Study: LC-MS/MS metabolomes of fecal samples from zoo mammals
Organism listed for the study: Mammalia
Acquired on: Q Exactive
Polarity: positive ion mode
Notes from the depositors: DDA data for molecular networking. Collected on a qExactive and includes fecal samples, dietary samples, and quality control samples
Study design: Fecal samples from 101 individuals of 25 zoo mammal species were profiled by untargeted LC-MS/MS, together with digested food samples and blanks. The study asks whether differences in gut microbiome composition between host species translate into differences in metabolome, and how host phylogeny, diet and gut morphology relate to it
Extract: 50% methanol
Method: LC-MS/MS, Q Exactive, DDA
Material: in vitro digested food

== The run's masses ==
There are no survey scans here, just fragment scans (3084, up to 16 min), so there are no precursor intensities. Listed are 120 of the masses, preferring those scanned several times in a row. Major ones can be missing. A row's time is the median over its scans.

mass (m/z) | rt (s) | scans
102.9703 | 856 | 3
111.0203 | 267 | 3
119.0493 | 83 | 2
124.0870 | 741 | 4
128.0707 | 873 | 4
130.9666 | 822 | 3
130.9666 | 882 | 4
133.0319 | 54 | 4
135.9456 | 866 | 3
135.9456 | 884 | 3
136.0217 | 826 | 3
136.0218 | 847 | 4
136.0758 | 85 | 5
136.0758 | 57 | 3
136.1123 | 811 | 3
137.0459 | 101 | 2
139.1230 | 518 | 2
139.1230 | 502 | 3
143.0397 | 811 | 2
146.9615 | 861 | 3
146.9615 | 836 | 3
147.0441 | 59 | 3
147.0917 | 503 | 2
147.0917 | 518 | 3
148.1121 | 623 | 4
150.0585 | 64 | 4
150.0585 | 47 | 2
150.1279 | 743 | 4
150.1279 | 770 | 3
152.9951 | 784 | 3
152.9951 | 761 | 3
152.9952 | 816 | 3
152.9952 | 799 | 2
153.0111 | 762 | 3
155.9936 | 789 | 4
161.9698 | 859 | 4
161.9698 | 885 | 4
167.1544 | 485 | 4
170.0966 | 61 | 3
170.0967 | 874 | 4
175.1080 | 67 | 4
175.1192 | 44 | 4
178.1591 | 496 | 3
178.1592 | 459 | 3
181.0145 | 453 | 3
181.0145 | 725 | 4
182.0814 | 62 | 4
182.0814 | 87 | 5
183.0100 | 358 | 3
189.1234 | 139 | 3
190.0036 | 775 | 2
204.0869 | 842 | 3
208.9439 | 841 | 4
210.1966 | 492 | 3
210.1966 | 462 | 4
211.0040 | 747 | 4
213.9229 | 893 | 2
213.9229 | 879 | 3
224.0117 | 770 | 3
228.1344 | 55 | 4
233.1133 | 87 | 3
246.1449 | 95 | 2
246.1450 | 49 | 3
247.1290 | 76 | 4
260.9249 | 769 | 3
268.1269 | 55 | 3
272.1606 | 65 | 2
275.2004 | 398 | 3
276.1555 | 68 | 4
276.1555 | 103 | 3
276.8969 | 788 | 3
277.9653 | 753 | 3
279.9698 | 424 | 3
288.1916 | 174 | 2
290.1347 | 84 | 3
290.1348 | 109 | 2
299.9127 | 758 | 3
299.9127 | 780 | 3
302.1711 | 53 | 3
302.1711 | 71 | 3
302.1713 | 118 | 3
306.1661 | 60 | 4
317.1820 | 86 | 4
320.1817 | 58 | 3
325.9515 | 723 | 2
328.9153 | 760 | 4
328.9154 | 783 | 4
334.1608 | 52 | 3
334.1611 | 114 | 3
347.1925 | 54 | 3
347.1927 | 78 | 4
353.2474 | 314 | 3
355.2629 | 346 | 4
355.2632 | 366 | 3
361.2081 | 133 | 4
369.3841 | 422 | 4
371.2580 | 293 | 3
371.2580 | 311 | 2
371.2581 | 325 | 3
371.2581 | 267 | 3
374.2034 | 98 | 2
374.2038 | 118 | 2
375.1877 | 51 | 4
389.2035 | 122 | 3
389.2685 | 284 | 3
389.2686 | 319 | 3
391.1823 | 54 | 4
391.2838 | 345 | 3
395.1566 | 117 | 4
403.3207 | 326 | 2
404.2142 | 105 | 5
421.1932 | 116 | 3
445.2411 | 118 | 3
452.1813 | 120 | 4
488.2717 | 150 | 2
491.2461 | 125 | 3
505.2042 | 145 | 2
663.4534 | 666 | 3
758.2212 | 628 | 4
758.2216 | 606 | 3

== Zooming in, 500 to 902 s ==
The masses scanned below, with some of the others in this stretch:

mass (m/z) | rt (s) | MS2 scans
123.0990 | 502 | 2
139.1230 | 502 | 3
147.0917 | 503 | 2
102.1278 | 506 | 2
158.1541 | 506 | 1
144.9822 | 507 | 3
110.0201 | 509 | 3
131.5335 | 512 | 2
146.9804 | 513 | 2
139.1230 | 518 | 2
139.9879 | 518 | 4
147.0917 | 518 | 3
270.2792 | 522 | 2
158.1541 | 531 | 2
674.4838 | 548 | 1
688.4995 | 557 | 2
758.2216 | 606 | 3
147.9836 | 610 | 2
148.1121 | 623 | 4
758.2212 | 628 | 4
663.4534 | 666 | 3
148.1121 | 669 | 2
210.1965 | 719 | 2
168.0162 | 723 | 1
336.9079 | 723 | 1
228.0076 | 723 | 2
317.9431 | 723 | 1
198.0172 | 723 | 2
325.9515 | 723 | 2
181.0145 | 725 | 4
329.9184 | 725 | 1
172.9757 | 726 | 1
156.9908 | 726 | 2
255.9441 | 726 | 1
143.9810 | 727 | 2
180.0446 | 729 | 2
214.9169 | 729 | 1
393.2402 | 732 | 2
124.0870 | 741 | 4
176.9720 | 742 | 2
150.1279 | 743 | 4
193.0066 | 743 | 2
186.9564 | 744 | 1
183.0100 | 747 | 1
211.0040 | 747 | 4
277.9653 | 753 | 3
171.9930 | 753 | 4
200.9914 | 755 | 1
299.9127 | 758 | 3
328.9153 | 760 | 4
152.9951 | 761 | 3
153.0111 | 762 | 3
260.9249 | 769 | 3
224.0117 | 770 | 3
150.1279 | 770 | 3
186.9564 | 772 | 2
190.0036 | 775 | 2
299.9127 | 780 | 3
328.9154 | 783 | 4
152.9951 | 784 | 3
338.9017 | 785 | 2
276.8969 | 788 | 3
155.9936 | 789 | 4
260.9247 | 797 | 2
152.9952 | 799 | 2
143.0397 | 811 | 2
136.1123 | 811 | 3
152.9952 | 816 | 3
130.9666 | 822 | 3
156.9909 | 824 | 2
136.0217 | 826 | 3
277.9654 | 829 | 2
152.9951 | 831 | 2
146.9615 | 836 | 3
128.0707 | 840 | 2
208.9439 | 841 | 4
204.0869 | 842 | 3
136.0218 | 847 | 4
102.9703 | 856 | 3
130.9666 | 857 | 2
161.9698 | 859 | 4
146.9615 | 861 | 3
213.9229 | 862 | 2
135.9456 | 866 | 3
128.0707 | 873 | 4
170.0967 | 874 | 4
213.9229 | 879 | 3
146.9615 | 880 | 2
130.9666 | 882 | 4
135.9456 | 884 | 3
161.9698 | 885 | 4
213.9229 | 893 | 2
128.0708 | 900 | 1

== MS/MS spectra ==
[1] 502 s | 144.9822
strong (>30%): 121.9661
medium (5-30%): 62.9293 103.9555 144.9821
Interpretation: Reads as inorganic or metal-containing ion.

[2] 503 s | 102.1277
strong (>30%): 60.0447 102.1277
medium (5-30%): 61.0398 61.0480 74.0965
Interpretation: The ion is C6H16N+. Some main peaks are unassigned, so the spectrum may be mixed.

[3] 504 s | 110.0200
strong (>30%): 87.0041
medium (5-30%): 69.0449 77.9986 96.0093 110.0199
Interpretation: Reads as inorganic or metal-containing ion. This scan alone may not settle the call.

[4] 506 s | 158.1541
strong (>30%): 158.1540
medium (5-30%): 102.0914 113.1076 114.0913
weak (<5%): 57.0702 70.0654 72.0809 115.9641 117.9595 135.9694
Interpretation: Assigned product ions: 114.0913 C6H12NO+, 102.0914 C5H12NO+, 72.0809 C4H10N+, 70.0654 C4H8N+, 57.0702 C4H9+. Ion C9H20NO+, likely [M+H]+ of C9H19NO; structure open.
Possible structures for C9H19NO [M+H]+ (probability): N,N-dibutylformamide, CCCCN(C=O)CCCC (0.44) | N-tert-butyl-2,2-dimethylpropanamide, CC(C)(C)NC(=O)C(C)(C)C (0.08) | other (0.48)

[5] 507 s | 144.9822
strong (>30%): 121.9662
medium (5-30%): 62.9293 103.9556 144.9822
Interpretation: Reads as inorganic or metal-containing ion.

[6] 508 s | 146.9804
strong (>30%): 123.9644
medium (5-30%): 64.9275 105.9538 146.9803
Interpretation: Likely magnesium adduct ion: MgC2H4N2O2Cl+.

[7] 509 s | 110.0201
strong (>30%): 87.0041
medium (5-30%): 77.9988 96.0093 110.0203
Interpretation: Reads as inorganic or metal-containing ion.

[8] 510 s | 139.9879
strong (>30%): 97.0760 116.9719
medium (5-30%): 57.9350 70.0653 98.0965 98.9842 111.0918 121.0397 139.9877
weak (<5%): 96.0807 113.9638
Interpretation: Reads as inorganic or metal-containing ion. This scan alone may not settle the call.

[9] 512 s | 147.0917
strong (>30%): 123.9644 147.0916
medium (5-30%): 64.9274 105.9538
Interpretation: Reads as inorganic or metal-containing ion.

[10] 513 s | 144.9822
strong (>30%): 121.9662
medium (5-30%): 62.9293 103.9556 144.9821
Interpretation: Reads as inorganic or metal-containing ion.

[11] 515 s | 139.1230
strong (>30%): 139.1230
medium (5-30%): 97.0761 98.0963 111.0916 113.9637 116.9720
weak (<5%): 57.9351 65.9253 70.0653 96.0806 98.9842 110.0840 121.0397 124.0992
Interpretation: Peaks explained: 111.0916 C6H11N2+, 97.0761 C5H9N2+. The ion is C8H15N2+.

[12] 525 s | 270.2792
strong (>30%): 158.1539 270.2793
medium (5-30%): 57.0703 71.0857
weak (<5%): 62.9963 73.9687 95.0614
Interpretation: Ion C17H36NO+, likely [M+H]+ of C17H35NO; structure open.
Possible structures for C17H35NO [M+H]+ (probability): N,N-bis(2-ethylhexyl)formamide, CCCCC(CC)CN(C=O)CC(CC)CCCC (0.28) | N,N-dioctylformamide, CCCCCCCCN(C=O)CCCCCCCC (0.06) | N-octylnonanamide, CCCCCCCCNC(=O)CCCCCCCC (0.04) | other (0.62)

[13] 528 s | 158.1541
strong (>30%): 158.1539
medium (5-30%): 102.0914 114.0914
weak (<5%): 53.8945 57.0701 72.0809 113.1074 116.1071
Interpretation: Ion C9H20NO+, likely [M+H]+ of C9H19NO; structure open.
Possible structures for C9H19NO [M+H]+ (probability): N,N-dibutylformamide, CCCCN(C=O)CCCC (0.11) | other (0.89)

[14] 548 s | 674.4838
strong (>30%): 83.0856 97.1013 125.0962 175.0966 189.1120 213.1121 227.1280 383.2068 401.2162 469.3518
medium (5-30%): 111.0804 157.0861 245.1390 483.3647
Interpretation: Tentative composition C36H68NO10+.

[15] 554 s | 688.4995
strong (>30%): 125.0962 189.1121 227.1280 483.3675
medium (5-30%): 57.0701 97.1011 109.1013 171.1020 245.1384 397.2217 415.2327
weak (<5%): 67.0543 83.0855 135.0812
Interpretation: Tentative composition C37H70NO10+.

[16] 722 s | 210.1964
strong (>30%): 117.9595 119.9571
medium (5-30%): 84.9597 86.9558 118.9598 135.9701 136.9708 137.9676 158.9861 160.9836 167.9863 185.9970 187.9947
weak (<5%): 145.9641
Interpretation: Tentative composition C12H24N3+. This scan alone may not settle the call. Some main peaks are unassigned, so the spectrum may be mixed.

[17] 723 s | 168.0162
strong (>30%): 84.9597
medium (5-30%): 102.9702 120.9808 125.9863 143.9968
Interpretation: Reads as inorganic or metal-containing ion.

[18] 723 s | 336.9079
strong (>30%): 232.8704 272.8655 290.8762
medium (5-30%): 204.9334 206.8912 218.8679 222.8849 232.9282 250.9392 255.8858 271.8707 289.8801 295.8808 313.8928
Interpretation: Reads as inorganic or metal-containing ion.

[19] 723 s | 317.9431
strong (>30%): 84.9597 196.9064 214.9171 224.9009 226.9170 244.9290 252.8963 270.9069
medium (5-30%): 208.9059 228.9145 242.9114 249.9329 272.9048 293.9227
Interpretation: Reads as inorganic or metal-containing ion.

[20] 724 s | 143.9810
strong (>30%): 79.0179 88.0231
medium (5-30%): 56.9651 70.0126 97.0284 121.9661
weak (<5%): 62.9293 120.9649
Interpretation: Unassigned.

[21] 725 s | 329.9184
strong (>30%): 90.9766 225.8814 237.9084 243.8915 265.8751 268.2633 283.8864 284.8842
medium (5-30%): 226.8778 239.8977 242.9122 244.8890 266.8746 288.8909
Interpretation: Reads as inorganic or metal-containing ion.

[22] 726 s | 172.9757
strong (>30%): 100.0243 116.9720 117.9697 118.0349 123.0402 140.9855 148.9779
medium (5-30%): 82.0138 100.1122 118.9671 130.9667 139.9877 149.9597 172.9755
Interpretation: No confident match or formula.

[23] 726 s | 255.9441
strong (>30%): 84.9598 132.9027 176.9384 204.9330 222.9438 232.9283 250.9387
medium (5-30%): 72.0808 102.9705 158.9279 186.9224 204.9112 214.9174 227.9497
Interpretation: Reads as inorganic or metal-containing ion.

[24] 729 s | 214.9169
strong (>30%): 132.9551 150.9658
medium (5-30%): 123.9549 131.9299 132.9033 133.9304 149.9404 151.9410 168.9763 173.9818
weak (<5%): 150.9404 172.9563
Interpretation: Reads as inorganic or metal-containing ion.

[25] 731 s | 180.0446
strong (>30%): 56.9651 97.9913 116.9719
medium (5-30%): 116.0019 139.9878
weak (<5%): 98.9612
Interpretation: Likely calcium adduct ion: CaC6H10N3O+. This scan alone may not settle the call.

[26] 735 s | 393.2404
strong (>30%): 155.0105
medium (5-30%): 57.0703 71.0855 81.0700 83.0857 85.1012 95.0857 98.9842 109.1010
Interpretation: Assigned ions: 155.0105 C3H8O5P+, 71.0855 C5H11+, 57.0703 C4H9+. The ion is C19H38O6P+. Likely class: Glycerophospholipids.

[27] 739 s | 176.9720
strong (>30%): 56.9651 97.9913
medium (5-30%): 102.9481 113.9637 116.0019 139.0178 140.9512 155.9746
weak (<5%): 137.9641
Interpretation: Reads as inorganic or metal-containing ion.

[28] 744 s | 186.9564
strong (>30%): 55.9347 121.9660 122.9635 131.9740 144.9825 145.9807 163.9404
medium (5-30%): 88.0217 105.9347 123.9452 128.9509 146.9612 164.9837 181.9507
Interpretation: Reads as inorganic or metal-containing ion.

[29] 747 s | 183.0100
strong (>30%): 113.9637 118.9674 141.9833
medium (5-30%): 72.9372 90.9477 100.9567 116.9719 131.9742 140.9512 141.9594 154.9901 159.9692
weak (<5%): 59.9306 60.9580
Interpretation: Reads as inorganic or metal-containing ion.

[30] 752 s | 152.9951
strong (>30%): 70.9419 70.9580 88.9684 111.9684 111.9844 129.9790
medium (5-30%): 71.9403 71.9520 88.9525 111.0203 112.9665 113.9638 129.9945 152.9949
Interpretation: Reads as inorganic or metal-containing ion.

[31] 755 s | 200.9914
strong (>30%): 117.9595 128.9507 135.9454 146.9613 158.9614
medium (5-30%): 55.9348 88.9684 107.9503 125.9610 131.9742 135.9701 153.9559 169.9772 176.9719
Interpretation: Reads as inorganic or metal-containing ion.

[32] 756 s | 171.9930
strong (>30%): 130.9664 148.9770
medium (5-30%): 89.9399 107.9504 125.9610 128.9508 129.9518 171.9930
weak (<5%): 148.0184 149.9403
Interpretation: Reads as inorganic or metal-containing ion.

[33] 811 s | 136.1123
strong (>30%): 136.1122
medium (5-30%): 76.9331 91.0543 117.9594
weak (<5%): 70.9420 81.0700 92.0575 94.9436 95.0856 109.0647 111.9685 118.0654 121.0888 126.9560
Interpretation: The ion is C9H14N+. Likely class: Benzene and substituted derivatives.

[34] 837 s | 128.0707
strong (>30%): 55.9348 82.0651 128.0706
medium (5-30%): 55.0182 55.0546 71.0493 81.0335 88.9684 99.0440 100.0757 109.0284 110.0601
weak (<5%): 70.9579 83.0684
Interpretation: The ion is C6H10NO2+.

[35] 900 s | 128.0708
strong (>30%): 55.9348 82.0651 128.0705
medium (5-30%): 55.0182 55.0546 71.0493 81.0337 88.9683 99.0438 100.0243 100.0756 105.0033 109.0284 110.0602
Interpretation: Fragment formulas: 100.0756 C5H10NO+, 99.0438 C5H7O2+, 82.0651 C5H8N+, 81.0337 C5H5O+, 71.0493 C4H7O+, 55.0546 C4H7+. The ion is C6H10NO2+.

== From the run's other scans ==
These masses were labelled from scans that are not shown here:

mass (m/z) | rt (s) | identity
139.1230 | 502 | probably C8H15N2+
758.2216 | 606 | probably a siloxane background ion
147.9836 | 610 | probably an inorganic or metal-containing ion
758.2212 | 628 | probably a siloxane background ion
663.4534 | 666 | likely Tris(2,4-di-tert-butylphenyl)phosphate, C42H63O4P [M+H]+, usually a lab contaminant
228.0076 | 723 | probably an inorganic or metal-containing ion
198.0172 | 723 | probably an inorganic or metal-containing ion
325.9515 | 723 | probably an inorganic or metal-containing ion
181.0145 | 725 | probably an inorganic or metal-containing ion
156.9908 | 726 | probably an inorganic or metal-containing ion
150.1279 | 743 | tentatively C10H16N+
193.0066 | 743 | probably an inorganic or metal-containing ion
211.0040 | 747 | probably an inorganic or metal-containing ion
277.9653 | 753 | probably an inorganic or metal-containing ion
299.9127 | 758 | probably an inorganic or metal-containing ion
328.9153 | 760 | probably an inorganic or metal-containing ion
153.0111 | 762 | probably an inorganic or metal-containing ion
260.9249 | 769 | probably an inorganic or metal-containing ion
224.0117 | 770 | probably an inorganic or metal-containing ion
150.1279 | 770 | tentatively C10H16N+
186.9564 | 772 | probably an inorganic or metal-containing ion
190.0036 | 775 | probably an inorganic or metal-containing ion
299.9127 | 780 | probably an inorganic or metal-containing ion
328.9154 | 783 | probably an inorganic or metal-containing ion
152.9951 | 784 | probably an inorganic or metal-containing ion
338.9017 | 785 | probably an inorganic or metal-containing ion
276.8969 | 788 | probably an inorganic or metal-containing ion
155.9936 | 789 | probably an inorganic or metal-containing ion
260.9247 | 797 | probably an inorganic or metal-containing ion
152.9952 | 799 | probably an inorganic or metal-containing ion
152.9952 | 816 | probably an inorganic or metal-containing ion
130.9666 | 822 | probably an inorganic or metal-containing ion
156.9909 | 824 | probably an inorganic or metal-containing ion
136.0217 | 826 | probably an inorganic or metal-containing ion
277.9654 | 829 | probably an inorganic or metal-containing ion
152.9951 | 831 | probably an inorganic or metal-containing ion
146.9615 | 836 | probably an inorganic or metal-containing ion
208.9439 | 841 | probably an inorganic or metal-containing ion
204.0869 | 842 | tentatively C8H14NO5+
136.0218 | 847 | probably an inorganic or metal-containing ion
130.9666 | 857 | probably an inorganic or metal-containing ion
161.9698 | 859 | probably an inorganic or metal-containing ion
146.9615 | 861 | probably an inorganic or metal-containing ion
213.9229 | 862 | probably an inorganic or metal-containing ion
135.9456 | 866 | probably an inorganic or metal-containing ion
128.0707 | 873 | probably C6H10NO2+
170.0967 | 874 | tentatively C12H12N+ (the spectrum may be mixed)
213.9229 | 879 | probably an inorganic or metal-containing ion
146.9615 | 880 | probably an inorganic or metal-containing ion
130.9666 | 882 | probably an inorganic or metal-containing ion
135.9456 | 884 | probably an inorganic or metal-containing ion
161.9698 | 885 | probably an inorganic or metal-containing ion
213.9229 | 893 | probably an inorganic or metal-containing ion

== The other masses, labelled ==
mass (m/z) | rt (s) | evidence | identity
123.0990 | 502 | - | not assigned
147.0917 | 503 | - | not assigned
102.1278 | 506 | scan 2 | probably C6H16N+ (the spectrum may be mixed)
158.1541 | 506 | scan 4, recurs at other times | probably C9H19NO [M+H]+ (perhaps background, or a peak's tail)
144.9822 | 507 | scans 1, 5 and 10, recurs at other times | probably an inorganic or metal-containing ion (perhaps background, or a peak's tail)
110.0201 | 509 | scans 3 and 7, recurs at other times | probably an inorganic or metal-containing ion (perhaps background, or a peak's tail)
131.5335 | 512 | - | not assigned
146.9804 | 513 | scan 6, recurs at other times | probably a magnesium adduct ion (perhaps background, or a peak's tail)
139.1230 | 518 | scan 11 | C8H15N2+
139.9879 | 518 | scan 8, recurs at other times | probably an inorganic or metal-containing ion (perhaps background, or a peak's tail)
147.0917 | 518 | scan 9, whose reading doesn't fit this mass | not assigned
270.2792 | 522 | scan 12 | probably C17H35NO [M+H]+
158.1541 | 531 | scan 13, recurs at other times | probably C9H19NO [M+H]+ (perhaps background, or a peak's tail)
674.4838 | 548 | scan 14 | tentatively C36H68NO10+
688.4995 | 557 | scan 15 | tentatively C37H70NO10+
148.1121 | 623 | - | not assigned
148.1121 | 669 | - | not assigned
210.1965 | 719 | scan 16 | tentatively C12H24N3+ (the spectrum may be mixed)
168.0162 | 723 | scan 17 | probably an inorganic or metal-containing ion
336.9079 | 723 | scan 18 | probably an inorganic or metal-containing ion
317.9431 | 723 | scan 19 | probably an inorganic or metal-containing ion
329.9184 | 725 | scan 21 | probably an inorganic or metal-containing ion
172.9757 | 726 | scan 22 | not assigned
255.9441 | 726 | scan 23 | probably an inorganic or metal-containing ion
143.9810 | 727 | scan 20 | not assigned
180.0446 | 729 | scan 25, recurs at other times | probably a calcium adduct ion (perhaps background, or a peak's tail)
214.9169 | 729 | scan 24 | probably an inorganic or metal-containing ion
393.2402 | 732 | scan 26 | C19H38O6P+
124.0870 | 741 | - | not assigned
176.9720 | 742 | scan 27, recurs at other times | probably an inorganic or metal-containing ion (perhaps background, or a peak's tail)
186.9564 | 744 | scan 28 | probably an inorganic or metal-containing ion
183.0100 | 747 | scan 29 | probably an inorganic or metal-containing ion
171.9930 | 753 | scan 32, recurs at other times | probably an inorganic or metal-containing ion (perhaps background, or a peak's tail)
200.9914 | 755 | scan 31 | probably an inorganic or metal-containing ion
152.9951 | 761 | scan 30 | probably an inorganic or metal-containing ion
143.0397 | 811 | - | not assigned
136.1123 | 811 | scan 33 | C9H14N+
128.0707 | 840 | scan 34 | C6H10NO2+
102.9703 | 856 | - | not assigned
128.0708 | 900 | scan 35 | C6H10NO2+